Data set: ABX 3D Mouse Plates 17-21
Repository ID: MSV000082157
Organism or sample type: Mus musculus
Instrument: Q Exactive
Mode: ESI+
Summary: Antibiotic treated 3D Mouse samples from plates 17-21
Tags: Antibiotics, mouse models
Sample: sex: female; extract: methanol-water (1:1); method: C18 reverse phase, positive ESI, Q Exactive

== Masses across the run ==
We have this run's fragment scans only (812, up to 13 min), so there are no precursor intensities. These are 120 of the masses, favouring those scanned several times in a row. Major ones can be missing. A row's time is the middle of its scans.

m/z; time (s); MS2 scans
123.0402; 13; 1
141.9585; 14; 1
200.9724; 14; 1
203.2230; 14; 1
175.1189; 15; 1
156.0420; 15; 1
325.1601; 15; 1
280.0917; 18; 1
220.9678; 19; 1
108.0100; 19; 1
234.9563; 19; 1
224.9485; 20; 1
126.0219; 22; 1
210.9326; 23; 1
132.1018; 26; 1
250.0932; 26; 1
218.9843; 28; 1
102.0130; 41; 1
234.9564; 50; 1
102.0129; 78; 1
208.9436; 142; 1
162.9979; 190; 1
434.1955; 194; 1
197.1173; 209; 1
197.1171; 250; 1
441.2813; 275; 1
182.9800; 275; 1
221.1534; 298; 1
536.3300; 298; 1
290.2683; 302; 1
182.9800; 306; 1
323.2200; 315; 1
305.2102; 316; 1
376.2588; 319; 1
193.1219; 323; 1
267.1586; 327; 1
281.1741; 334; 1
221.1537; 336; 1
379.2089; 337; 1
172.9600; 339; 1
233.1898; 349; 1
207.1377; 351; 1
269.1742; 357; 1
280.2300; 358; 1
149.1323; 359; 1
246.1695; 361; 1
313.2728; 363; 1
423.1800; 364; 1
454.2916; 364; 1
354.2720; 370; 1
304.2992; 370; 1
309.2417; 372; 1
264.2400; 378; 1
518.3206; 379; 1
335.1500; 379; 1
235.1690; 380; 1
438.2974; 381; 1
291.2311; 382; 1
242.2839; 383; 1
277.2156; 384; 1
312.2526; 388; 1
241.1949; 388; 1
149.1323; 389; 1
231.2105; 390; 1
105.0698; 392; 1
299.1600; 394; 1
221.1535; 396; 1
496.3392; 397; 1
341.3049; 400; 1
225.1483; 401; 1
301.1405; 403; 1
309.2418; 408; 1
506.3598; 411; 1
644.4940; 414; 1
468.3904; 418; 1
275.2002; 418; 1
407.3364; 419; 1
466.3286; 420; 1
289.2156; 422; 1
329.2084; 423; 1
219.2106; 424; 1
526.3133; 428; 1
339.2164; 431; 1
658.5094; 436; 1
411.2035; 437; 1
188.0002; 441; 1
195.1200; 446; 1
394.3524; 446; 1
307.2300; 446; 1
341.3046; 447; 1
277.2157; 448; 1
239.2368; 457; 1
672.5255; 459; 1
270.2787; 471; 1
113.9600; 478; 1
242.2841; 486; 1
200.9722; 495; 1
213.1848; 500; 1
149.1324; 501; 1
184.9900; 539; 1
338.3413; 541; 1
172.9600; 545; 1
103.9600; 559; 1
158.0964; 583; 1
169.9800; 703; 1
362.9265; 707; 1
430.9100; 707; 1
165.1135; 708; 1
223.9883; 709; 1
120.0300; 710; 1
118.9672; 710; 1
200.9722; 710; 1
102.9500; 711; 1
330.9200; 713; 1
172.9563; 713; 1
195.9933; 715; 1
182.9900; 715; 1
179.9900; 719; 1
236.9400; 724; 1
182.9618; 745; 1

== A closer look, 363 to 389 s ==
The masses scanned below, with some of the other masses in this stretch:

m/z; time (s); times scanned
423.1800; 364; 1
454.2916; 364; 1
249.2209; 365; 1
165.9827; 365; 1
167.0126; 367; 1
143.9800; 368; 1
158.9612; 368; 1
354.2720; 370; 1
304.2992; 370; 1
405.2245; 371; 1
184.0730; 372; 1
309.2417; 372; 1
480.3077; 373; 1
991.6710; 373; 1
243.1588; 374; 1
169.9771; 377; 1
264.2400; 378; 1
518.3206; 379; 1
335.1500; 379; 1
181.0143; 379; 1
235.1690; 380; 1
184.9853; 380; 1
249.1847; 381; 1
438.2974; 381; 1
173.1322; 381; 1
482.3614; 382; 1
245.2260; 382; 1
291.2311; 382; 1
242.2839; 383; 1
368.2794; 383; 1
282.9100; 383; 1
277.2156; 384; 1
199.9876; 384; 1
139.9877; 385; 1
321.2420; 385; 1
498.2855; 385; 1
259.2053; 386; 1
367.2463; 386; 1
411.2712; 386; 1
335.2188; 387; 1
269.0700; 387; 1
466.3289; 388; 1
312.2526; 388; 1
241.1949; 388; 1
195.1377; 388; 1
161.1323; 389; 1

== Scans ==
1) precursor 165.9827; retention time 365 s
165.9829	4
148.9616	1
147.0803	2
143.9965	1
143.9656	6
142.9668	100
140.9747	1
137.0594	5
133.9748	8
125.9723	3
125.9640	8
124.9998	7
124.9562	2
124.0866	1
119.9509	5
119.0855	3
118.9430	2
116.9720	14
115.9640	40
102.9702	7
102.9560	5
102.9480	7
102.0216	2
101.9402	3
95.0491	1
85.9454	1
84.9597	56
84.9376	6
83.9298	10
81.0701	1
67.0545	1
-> Likely inorganic or metal-containing ion.

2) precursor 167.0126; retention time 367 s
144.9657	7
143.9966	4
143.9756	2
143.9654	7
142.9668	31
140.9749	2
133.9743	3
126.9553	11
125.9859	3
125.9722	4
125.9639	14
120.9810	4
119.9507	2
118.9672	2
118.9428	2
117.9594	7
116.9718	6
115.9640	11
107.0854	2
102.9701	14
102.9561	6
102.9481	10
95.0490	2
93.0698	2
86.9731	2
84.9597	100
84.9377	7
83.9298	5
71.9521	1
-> Likely inorganic or metal-containing ion.

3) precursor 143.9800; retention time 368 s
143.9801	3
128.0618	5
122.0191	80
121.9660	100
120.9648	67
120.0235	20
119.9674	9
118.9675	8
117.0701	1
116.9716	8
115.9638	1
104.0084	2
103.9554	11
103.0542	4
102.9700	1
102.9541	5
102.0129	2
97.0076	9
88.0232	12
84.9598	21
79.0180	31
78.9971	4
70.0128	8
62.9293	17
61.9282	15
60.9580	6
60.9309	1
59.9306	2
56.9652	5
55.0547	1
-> Likely inorganic or metal-containing ion.

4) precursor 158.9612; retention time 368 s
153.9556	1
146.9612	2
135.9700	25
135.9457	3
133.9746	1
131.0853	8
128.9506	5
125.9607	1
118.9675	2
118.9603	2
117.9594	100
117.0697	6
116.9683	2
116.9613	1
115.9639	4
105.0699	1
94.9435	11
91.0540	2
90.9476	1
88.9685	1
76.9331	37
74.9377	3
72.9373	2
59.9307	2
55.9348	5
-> Likely inorganic or metal-containing ion.

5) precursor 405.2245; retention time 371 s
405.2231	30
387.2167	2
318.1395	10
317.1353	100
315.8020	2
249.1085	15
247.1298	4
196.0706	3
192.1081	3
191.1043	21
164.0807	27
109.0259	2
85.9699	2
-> Best ion formula, uncertain: C21H34NaO6+.
Annotated peaks: 191.1043 = C10H16NaO2+; 247.1298 = C13H20NaO3+; 317.1353 = C16H22NaO5+ loss of C5H12O; 405.2231 = C21H34NaO6+ precursor

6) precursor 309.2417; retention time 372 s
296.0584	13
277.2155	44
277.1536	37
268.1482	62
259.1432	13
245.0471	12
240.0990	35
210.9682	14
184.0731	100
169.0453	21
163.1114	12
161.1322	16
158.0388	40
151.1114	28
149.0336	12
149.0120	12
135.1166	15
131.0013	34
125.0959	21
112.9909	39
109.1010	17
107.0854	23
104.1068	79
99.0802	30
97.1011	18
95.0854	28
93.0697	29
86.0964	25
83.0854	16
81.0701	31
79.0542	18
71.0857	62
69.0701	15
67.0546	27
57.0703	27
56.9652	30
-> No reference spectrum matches. Formula: undetermined. Mass differences fit CH4O to 277.2155. Low-mass fragments fit 163.1114 C11H15O+, 161.1322 C12H17+, 151.1114 C10H15O+, 135.1166 C10H15+, 125.0959 C8H13O+, 109.1010 C8H13+, 107.0854 C8H11+, 104.1068 C5H14NO+, 99.0802 C6H11O+, 97.1011 C7H13+, 95.0854 C7H11+, 93.0697 C7H9+, 86.0964 C5H12N+, 83.0854 C6H11+, 81.0701 C6H9+, 79.0542 C6H7+, 71.0857 C5H11+, 69.0701 C5H9+, 67.0546 C5H7+, 57.0703 C4H9+.

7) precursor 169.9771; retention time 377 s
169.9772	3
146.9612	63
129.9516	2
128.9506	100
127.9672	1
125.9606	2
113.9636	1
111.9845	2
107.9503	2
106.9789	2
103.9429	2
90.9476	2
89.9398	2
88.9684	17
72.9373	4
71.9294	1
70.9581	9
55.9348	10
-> Likely inorganic or metal-containing ion.

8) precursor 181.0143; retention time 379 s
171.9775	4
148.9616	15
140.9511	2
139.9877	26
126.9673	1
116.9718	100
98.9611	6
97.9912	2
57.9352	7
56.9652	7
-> Likely inorganic or metal-containing ion.

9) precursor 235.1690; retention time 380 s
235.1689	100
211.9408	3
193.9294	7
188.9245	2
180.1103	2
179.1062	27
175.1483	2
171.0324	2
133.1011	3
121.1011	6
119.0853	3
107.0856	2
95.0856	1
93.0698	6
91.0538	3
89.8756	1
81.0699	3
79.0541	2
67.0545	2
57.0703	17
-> Ion C15H23O2+, likely [M+H]+ of C15H22O2; structure open. A better scan would help confirm this.
Annotated peaks: 57.0703 = C4H9+; 67.0545 = C5H7+; 79.0541 = C6H7+; 81.0699 = C6H9+; 91.0538 = C7H7+; 93.0698 = C7H9+; 95.0856 = C7H11+; 107.0856 = C8H11+; 119.0853 = C9H11+; 121.1011 = C9H13+; 133.1011 = C10H13+; 175.1483 = C13H19+ loss of C2H4O2; 179.1062 = C11H15O2+ loss of C4H8; 235.1689 = C15H23O2+ precursor
Ranked candidates for C15H22O2 [M+H]+: 3,5-Ditert-butyl-4-hydroxybenzaldehyde, CC(C)(C)c1cc(C=O)cc(C(C)(C)C)c1O: 0.40; 3,5-Di-tert-butylsalicylaldehyde, CC(C)(C)c1cc(C=O)c(O)c(C(C)(C)C)c1: 0.07; 3,5-Di-tert-butylbenzoic acid, CC(C)(C)c1cc(C(=O)O)cc(C(C)(C)C)c1: 0.05; not listed: 0.48

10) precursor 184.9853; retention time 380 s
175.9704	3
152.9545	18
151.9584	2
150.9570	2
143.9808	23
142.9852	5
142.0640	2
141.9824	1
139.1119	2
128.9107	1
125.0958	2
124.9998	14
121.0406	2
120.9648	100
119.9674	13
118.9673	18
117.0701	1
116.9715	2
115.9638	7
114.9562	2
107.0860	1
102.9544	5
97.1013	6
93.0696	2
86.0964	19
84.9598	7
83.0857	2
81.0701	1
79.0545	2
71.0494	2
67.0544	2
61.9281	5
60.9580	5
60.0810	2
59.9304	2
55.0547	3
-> Likely inorganic or metal-containing ion. A better scan would help confirm this.

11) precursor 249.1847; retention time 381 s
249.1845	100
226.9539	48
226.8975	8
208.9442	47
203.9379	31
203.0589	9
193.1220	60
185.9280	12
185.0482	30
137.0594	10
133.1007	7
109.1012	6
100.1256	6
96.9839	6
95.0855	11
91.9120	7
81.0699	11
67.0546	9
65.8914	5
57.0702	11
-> Tentatively 3',5'-Bis(tert-butyl)-4'-hydroxyacetophenone, CC(=O)c1cc(C(C)(C)C)c(O)c(C(C)(C)C)c1 (C16H24O2, [M+H]+).

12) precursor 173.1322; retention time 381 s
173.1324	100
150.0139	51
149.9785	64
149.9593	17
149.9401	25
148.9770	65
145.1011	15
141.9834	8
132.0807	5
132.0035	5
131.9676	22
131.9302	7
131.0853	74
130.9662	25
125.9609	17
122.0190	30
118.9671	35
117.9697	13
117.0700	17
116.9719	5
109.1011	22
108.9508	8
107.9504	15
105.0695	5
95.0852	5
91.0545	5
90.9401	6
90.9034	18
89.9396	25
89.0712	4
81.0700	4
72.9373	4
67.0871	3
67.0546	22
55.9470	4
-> Composition C13H17+; not identified further. A better scan would help confirm this. Some main peaks are unassigned, so the spectrum may be mixed.

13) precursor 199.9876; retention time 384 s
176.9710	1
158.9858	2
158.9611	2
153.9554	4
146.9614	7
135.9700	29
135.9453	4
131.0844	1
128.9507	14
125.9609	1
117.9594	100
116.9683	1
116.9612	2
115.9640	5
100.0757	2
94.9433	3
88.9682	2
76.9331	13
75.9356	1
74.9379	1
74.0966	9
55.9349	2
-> Likely inorganic or metal-containing ion.

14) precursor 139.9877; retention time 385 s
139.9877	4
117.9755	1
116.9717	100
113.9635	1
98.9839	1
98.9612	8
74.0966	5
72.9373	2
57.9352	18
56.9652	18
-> Likely inorganic or metal-containing ion.

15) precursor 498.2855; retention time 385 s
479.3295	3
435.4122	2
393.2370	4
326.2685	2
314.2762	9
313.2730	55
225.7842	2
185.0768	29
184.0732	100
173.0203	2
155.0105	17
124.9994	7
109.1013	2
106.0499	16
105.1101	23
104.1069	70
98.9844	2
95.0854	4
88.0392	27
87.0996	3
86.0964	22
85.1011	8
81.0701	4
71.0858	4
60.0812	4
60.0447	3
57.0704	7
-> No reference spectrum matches. Formula: undetermined. Low-mass fragments fit 106.0499 C3H8NO3+, 104.1069 C5H14NO+, 88.0392 C3H6NO2+, 86.0964 C5H12N+, 85.1011 C6H13+, 57.0704 C4H9+.

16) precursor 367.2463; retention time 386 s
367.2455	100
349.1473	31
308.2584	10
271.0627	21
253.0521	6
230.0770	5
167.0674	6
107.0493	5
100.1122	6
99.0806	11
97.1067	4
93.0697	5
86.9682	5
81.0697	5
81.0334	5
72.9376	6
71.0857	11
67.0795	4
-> Best ion formula, uncertain: C21H35O5+. A better scan would help confirm this.

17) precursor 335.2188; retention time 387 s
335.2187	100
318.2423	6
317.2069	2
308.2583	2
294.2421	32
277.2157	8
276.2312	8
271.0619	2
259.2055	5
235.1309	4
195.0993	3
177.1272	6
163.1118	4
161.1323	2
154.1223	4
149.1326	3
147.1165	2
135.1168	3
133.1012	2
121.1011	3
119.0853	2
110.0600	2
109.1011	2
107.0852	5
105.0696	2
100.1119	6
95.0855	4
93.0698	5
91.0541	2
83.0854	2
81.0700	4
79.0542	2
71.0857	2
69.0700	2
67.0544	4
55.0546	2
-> Best ion formula, uncertain: C18H32NaO4+.

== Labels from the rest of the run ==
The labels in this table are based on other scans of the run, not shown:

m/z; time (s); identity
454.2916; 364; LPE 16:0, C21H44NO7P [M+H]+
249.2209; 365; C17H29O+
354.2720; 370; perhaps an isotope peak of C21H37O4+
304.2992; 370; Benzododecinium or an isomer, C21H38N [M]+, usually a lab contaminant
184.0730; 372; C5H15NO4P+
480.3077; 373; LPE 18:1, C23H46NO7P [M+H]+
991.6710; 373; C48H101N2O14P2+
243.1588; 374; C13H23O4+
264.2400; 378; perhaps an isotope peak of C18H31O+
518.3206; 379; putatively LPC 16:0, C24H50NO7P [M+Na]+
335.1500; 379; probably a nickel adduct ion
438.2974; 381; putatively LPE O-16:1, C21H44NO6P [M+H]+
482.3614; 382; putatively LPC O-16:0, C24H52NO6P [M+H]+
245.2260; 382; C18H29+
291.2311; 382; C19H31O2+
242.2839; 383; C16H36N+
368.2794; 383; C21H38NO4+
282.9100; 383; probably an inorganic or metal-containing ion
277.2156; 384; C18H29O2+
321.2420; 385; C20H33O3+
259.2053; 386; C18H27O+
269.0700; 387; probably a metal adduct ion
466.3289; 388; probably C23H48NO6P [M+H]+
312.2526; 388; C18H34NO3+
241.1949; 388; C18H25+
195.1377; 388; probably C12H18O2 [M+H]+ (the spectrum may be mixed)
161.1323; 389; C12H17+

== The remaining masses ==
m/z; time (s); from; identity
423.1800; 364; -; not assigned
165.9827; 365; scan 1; probably an inorganic or metal-containing ion
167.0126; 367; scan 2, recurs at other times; probably an inorganic or metal-containing ion (perhaps background, or a peak's tail)
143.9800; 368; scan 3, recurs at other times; probably an inorganic or metal-containing ion (perhaps background, or a peak's tail)
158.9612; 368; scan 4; probably an inorganic or metal-containing ion
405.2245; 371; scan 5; tentatively C21H34NaO6+
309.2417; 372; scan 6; not assigned
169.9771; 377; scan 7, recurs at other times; probably an inorganic or metal-containing ion (perhaps background, or a peak's tail)
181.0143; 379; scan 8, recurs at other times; probably an inorganic or metal-containing ion (perhaps background, or a peak's tail)
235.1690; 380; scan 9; probably C15H22O2 [M+H]+
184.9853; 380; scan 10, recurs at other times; probably an inorganic or metal-containing ion (perhaps background, or a peak's tail)
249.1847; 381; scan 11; tentatively 3',5'-Bis(tert-butyl)-4'-hydroxyacetophenone, C16H24O2 [M+H]+, usually a lab contaminant
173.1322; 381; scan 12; probably C13H17+ (the spectrum may be mixed)
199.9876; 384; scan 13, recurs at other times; probably an inorganic or metal-containing ion (perhaps background, or a peak's tail)
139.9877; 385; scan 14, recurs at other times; probably an inorganic or metal-containing ion (perhaps background, or a peak's tail)
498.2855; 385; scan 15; not assigned
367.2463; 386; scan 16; tentatively C21H35O5+
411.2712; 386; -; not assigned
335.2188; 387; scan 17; tentatively C18H32NaO4+